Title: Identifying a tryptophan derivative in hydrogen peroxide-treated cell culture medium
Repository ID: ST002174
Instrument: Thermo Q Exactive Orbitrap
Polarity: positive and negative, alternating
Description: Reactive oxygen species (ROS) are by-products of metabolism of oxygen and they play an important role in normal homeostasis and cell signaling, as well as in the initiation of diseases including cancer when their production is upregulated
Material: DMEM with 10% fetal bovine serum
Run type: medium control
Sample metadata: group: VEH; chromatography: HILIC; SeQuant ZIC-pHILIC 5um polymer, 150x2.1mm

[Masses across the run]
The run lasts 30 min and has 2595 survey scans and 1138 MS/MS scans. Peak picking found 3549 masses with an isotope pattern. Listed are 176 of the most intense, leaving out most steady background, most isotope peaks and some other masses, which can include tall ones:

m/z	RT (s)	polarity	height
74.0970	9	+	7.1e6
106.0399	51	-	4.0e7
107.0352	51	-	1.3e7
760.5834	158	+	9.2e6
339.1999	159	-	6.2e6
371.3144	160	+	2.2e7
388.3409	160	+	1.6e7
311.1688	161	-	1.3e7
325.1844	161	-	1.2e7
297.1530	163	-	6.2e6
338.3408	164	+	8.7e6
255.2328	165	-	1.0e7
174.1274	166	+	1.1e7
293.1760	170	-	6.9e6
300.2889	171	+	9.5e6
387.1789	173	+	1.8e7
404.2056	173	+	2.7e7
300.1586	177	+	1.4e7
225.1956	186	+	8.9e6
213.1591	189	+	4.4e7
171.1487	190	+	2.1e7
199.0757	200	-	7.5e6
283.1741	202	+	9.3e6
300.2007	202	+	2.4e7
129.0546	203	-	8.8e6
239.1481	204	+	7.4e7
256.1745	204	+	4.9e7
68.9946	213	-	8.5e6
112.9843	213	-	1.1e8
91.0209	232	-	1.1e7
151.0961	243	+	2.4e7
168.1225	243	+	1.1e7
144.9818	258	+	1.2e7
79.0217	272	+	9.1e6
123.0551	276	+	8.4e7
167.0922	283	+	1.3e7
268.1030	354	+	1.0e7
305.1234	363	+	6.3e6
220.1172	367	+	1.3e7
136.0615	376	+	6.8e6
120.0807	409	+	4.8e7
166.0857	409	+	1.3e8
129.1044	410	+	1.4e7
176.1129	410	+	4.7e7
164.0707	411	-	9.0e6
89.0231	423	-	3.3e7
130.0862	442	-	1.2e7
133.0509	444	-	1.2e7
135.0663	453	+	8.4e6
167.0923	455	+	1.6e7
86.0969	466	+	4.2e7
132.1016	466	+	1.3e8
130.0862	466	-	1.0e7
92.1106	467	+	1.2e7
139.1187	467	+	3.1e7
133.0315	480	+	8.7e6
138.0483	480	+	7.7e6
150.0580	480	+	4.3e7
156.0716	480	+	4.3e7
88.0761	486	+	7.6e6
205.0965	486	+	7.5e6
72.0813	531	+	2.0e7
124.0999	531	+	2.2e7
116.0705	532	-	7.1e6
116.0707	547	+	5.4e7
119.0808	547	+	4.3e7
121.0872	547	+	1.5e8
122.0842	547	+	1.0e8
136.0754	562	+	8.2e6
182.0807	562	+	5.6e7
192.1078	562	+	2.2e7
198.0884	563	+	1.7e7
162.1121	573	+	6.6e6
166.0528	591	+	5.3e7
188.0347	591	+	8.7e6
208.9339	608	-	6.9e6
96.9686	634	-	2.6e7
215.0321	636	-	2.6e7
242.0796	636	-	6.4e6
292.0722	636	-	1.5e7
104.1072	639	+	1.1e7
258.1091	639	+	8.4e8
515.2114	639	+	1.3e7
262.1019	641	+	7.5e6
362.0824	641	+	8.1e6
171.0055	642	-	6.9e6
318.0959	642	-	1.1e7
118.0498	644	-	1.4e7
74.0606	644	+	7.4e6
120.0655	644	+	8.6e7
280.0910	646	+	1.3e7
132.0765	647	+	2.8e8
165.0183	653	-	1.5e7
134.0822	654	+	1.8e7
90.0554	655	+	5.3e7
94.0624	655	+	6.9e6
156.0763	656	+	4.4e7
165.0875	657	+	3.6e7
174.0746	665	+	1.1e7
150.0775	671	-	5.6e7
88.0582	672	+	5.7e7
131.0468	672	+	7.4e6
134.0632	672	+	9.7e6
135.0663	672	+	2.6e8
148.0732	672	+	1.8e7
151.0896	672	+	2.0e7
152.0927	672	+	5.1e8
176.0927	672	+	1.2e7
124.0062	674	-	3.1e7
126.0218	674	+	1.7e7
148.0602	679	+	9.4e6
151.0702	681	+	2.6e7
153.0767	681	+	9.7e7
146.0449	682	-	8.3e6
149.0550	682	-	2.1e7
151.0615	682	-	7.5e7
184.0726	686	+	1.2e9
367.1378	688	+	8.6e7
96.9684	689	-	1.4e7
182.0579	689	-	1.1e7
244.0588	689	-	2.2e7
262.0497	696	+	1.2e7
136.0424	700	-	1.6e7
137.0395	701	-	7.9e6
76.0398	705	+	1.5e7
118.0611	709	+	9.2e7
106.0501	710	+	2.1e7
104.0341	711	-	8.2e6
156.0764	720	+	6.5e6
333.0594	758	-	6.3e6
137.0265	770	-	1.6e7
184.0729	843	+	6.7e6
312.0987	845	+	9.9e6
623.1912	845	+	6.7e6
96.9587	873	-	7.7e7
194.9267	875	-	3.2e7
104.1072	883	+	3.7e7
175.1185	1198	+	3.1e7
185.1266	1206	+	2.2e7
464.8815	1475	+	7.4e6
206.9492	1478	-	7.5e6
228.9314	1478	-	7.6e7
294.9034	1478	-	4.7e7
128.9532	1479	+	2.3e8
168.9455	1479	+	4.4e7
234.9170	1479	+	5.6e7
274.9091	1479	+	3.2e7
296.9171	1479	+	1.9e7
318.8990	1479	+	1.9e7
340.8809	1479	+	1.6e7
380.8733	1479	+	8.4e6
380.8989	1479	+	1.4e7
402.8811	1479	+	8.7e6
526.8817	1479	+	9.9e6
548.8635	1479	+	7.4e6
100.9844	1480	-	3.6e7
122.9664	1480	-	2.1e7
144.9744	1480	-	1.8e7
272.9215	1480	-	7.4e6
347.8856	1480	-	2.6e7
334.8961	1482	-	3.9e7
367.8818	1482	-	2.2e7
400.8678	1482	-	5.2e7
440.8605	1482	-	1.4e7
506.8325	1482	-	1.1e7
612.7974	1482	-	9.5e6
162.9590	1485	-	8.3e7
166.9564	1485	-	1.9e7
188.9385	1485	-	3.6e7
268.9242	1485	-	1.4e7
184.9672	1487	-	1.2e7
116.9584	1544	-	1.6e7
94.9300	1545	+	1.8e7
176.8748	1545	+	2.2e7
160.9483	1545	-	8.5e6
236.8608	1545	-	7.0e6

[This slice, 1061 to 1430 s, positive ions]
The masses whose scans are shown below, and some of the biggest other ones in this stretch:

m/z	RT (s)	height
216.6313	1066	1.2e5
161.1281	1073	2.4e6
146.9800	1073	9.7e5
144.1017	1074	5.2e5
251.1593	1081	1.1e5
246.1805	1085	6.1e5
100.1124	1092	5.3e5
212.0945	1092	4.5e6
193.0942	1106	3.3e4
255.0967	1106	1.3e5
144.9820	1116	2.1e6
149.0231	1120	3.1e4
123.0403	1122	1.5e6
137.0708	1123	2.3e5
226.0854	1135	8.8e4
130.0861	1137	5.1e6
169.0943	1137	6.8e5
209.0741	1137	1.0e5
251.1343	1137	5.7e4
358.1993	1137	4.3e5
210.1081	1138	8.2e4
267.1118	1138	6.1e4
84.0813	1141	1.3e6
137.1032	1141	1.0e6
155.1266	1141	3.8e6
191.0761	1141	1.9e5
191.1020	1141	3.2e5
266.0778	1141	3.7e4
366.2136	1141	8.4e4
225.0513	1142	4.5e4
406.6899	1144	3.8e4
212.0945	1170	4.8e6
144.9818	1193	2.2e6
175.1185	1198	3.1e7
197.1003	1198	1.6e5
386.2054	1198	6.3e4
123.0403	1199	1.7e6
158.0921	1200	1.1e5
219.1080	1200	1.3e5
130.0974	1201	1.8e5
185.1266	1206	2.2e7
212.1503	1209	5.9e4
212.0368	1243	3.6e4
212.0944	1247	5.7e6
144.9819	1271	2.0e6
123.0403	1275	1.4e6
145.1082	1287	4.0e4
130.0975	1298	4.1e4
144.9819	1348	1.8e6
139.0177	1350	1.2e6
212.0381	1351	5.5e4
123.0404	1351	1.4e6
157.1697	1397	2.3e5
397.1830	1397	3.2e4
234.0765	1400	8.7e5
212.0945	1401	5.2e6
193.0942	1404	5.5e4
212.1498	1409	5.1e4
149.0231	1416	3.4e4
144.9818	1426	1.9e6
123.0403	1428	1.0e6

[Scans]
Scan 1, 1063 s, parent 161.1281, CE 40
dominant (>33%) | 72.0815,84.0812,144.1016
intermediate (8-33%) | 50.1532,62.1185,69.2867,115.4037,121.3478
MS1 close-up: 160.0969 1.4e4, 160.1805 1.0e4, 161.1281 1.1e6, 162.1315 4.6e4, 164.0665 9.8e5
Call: Ion formula C7H17N2O2+; adduct and structure open.
Annotated peaks: m/z 72.0815 C4H10N+ (loss of C3H7NO2); m/z 84.0812 C5H10N+ (loss of C2H7NO2); m/z 144.1016 C7H14NO2+ (loss of NH3)

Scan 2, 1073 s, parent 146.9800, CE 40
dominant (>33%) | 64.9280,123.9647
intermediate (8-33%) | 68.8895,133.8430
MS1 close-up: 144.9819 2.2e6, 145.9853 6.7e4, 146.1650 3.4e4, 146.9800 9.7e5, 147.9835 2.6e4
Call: Likely inorganic or metal-containing ion.

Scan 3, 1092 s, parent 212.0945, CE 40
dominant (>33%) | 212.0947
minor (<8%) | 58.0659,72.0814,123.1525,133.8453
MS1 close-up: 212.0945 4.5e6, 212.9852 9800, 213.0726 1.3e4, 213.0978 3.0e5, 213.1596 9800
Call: Likely formula C7H17NO4S ([M+H]+, ion C7H18NO4S+).
Chance of each structure for C7H17NO4S [M+H]+: C[N+](C)(CCO)CCCS(=O)(=O)[O-]: 0.43; other: 0.57
Annotated peaks: m/z 58.0659 C3H8N+; m/z 72.0814 C4H10N+; m/z 212.0947 C7H18NO4S+ (precursor)

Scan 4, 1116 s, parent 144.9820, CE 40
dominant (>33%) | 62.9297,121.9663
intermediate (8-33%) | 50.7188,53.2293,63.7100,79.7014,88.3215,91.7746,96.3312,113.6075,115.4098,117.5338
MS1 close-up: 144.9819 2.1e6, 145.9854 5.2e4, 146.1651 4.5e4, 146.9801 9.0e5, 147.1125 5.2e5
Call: Likely inorganic or metal-containing ion.

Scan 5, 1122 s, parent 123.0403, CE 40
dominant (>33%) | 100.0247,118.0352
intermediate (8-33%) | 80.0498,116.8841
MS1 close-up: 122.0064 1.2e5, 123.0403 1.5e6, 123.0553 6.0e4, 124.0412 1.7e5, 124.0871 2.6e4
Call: Probably not a sample metabolite as such: magnesium adduct ion, MgC4H7N2O+.

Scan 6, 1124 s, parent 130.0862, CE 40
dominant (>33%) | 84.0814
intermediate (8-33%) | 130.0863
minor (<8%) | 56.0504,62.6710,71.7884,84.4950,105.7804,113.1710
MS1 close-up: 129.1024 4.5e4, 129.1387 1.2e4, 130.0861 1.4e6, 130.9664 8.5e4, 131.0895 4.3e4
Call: Tentatively Pipecolic acid, O=C(O)C1CCCCN1 (C6H11NO2, [M+H]+).
Chance of each structure for C6H11NO2 [M+H]+: Pipecolic acid, O=C(O)C1CCCCN1: 0.67; other: 0.33
Annotated peaks: m/z 56.0504 C3H6N+ (loss of C3H6O2); m/z 84.0814 C5H10N+ (loss of CH2O2); m/z 130.0863 C6H12NO2+ (precursor)

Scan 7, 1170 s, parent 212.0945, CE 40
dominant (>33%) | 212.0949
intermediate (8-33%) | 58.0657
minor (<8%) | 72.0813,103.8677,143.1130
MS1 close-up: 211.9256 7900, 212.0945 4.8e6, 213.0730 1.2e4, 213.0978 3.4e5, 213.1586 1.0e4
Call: Tentatively C[N+](C)(CCO)CCCS(=O)(=O)[O-] (C7H17NO4S, [M+H]+).
Chance of each structure for C7H17NO4S [M+H]+: C[N+](C)(CCO)CCCS(=O)(=O)[O-]: 0.52; other: 0.48
Annotated peaks: m/z 58.0657 C3H8N+; m/z 72.0813 C4H10N+; m/z 212.0949 C7H18NO4S+ (precursor)

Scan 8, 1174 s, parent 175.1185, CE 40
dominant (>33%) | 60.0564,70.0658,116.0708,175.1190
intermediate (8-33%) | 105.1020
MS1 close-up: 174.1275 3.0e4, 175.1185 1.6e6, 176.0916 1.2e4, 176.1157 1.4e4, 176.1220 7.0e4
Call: [M+H]+ of C6H14N4O2; a weak lead is Arginine, NC(N)=NCCCC(N)C(=O)O or something close to it. Class: Carboxylic acids and derivatives.
Chance of each structure for C6H14N4O2 [M+H]+: Arginine, NC(N)=NCCCC(N)C(=O)O: 0.44; other: 0.56
Annotated peaks: m/z 70.0658 C4H8N+; m/z 105.1020 C4H13N2O+ (loss of C2H2N2O); m/z 116.0708 C5H10NO2+ (loss of CH5N3); m/z 175.1190 C6H15N4O2+ (precursor)

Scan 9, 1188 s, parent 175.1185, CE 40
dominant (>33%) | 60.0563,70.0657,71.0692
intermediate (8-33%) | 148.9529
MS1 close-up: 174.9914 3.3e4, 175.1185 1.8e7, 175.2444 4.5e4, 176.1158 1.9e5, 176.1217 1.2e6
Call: Likely formula C6H14N4O2 ([M+H]+, ion C6H15N4O2+). Class: Carboxylic acids and derivatives.
Chance of each structure for C6H14N4O2 [M+H]+: Arginine, NC(N)=NCCCC(N)C(=O)O: 0.44; other: 0.56
Annotated peaks: m/z 70.0657 C4H8N+

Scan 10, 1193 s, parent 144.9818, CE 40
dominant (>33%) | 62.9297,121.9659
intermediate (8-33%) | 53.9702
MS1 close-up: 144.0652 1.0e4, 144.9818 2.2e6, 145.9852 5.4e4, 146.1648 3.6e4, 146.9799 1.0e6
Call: Likely inorganic or metal-containing ion. This scan alone may not settle the call.

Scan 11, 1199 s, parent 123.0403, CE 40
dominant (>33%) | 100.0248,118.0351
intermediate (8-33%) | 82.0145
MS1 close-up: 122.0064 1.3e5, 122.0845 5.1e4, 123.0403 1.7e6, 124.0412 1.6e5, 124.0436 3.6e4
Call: Probably not a sample metabolite as such: magnesium adduct ion, MgC4H7N2O+.

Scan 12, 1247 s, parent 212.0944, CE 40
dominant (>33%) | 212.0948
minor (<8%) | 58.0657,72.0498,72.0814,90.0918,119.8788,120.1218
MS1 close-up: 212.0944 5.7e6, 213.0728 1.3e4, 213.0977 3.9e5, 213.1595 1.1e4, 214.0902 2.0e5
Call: Tentatively C[N+](C)(CCO)CCCS(=O)(=O)[O-] (C7H17NO4S, [M+H]+).
Chance of each structure for C7H17NO4S [M+H]+: C[N+](C)(CCO)CCCS(=O)(=O)[O-]: 0.59; other: 0.41
Annotated peaks: m/z 58.0657 C3H8N+; m/z 72.0814 C4H10N+; m/z 90.0918 C4H12NO+; m/z 212.0948 C7H18NO4S+ (precursor)

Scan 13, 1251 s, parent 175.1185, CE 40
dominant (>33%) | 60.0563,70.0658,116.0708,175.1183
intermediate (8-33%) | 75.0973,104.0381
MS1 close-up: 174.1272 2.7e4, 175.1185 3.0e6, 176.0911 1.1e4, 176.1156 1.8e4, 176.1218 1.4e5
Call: [M+H]+ of C6H14N4O2; a weak lead is Arginine, NC(N)=NCCCC(N)C(=O)O or something close to it.
Chance of each structure for C6H14N4O2 [M+H]+: Arginine, NC(N)=NCCCC(N)C(=O)O: 0.44; other: 0.56
Annotated peaks: m/z 70.0658 C4H8N+; m/z 116.0708 C5H10NO2+ (loss of CH5N3); m/z 175.1183 C6H15N4O2+ (precursor)

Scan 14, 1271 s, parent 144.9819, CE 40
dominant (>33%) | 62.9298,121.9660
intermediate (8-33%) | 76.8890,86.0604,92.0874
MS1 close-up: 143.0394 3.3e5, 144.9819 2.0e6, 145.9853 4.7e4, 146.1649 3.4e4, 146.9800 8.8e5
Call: Likely inorganic or metal-containing ion.

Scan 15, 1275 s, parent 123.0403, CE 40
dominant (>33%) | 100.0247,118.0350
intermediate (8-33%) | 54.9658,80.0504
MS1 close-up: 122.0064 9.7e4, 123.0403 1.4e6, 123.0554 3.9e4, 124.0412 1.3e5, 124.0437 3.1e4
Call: Probably not a sample metabolite as such: magnesium adduct ion, MgC4H7N2O+.

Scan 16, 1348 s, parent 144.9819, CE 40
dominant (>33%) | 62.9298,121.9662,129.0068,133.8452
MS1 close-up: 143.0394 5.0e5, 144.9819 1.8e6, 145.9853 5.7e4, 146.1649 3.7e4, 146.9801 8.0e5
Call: Likely inorganic or metal-containing ion.

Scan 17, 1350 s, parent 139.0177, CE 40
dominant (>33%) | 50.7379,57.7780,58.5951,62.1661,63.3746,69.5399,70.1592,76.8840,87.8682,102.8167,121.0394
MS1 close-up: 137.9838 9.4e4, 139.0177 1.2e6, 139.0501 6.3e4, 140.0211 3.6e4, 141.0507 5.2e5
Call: Probably not a sample metabolite as such: calcium adduct ion, CaC4H7N2O+. This scan alone may not settle the call.

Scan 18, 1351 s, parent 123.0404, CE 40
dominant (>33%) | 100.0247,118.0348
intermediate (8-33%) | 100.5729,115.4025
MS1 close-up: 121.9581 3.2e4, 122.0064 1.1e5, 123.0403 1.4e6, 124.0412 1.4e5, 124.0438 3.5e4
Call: Probably not a sample metabolite as such: magnesium adduct ion, MgC4H7N2O+. This scan alone may not settle the call.

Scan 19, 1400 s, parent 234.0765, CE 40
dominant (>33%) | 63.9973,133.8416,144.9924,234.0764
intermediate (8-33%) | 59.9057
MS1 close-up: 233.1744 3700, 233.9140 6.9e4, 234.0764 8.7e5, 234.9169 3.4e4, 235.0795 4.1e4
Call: Ion formula C7H17NNaO4S+; adduct and structure open. Another ion of the same compound would help confirm this.

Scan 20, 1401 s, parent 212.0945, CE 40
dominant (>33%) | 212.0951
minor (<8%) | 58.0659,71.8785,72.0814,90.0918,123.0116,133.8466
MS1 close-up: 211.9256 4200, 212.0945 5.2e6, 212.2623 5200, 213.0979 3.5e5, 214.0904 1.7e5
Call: [M+H]+ of C7H17NO4S; a weak lead is C[N+](C)(CCO)CCCS(=O)(=O)[O-] or something close to it. Class: Organic sulfonic acids and derivatives.
Chance of each structure for C7H17NO4S [M+H]+: C[N+](C)(CCO)CCCS(=O)(=O)[O-]: 0.40; other: 0.60
Annotated peaks: m/z 58.0659 C3H8N+; m/z 72.0814 C4H10N+; m/z 90.0918 C4H12NO+; m/z 123.0116 C3H7O3S+ (loss of C4H11NO); m/z 212.0951 C7H18NO4S+ (precursor)

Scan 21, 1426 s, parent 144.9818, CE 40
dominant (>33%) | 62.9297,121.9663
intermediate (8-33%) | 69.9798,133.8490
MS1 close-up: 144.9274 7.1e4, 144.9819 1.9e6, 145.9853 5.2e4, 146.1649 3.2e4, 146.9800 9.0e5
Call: Likely inorganic or metal-containing ion.

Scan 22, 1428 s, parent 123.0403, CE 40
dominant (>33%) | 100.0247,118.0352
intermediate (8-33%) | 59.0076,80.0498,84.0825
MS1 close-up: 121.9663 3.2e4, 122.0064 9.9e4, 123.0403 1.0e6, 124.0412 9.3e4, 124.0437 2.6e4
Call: Probably not a sample metabolite as such: magnesium adduct ion, MgC4H7N2O+.

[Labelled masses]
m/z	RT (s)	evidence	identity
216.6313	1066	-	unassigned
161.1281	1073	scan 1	C7H17N2O2+
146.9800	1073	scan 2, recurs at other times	probably an inorganic or metal-containing ion (perhaps background, or a peak's tail)
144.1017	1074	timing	probably an in-source fragment of the molecule that gives 161.1281 (C7H17N2O2+)
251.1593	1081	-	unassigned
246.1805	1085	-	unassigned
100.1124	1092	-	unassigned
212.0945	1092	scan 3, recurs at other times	probably C7H17NO4S [M+H]+ (perhaps background, or a peak's tail)
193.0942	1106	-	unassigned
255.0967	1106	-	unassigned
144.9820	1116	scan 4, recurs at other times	probably an inorganic or metal-containing ion (perhaps background, or a peak's tail)
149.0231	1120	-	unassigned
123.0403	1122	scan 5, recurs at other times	probably a magnesium adduct ion (perhaps background, or a peak's tail)
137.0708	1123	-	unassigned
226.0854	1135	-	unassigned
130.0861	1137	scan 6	tentatively Pipecolic acid, C6H11NO2 [M+H]+
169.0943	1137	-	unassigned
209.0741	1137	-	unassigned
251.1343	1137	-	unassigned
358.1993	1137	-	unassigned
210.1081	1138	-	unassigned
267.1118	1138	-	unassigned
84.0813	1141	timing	probably an in-source fragment of the molecule that gives 130.0861 (tentatively Pipecolic acid)
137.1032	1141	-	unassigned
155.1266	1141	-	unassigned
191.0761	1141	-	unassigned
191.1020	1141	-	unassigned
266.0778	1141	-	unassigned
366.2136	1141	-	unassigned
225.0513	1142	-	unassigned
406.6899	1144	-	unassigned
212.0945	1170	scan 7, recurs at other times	tentatively C[N+](C)(CCO)CCCS(=O)(=O)[O-], C7H17NO4S [M+H]+, usually a lab contaminant (perhaps background, or a peak's tail)
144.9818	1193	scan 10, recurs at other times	probably an inorganic or metal-containing ion (perhaps background, or a peak's tail)
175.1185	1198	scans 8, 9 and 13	tentatively Arginine or an isomer, C6H14N4O2 [M+H]+
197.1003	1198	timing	probably [M+Na]+ of the molecule that gives 175.1185 (tentatively Arginine or an isomer)
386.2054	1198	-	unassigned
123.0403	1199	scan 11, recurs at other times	probably a magnesium adduct ion (perhaps background, or a peak's tail)
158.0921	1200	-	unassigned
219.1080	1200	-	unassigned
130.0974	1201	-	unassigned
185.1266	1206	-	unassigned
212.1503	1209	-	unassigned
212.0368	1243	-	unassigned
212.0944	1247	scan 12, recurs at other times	tentatively C[N+](C)(CCO)CCCS(=O)(=O)[O-], C7H17NO4S [M+H]+, usually a lab contaminant (perhaps background, or a peak's tail)
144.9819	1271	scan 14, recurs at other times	probably an inorganic or metal-containing ion (perhaps background, or a peak's tail)
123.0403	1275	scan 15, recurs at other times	probably a magnesium adduct ion (perhaps background, or a peak's tail)
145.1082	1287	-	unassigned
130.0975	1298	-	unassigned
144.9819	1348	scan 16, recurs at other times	probably an inorganic or metal-containing ion (perhaps background, or a peak's tail)
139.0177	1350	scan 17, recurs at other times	probably a calcium adduct ion (perhaps background, or a peak's tail)
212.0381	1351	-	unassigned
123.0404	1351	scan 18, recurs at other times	probably a magnesium adduct ion (perhaps background, or a peak's tail)
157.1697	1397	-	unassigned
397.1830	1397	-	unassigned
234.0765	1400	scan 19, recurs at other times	probably C7H17NNaO4S+ (perhaps background, or a peak's tail)
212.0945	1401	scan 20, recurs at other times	tentatively C[N+](C)(CCO)CCCS(=O)(=O)[O-] or an isomer, C7H17NO4S [M+H]+, usually a lab contaminant (perhaps background, or a peak's tail)
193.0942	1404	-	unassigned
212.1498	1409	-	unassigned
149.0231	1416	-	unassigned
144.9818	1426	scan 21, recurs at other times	probably an inorganic or metal-containing ion (perhaps background, or a peak's tail)
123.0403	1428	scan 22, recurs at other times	probably a magnesium adduct ion (perhaps background, or a peak's tail)

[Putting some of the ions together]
- At 1137 s, 2 masses probably come from one molecule, tentatively Pipecolic acid (C6H11NO2): 130.0861 [M+H]+ and 84.0813 fragment.
- At 1198 s, 2 masses probably come from one molecule, tentatively Arginine or an isomer (C6H14N4O2): 175.1185 [M+H]+ and 197.1003 [M+Na]+.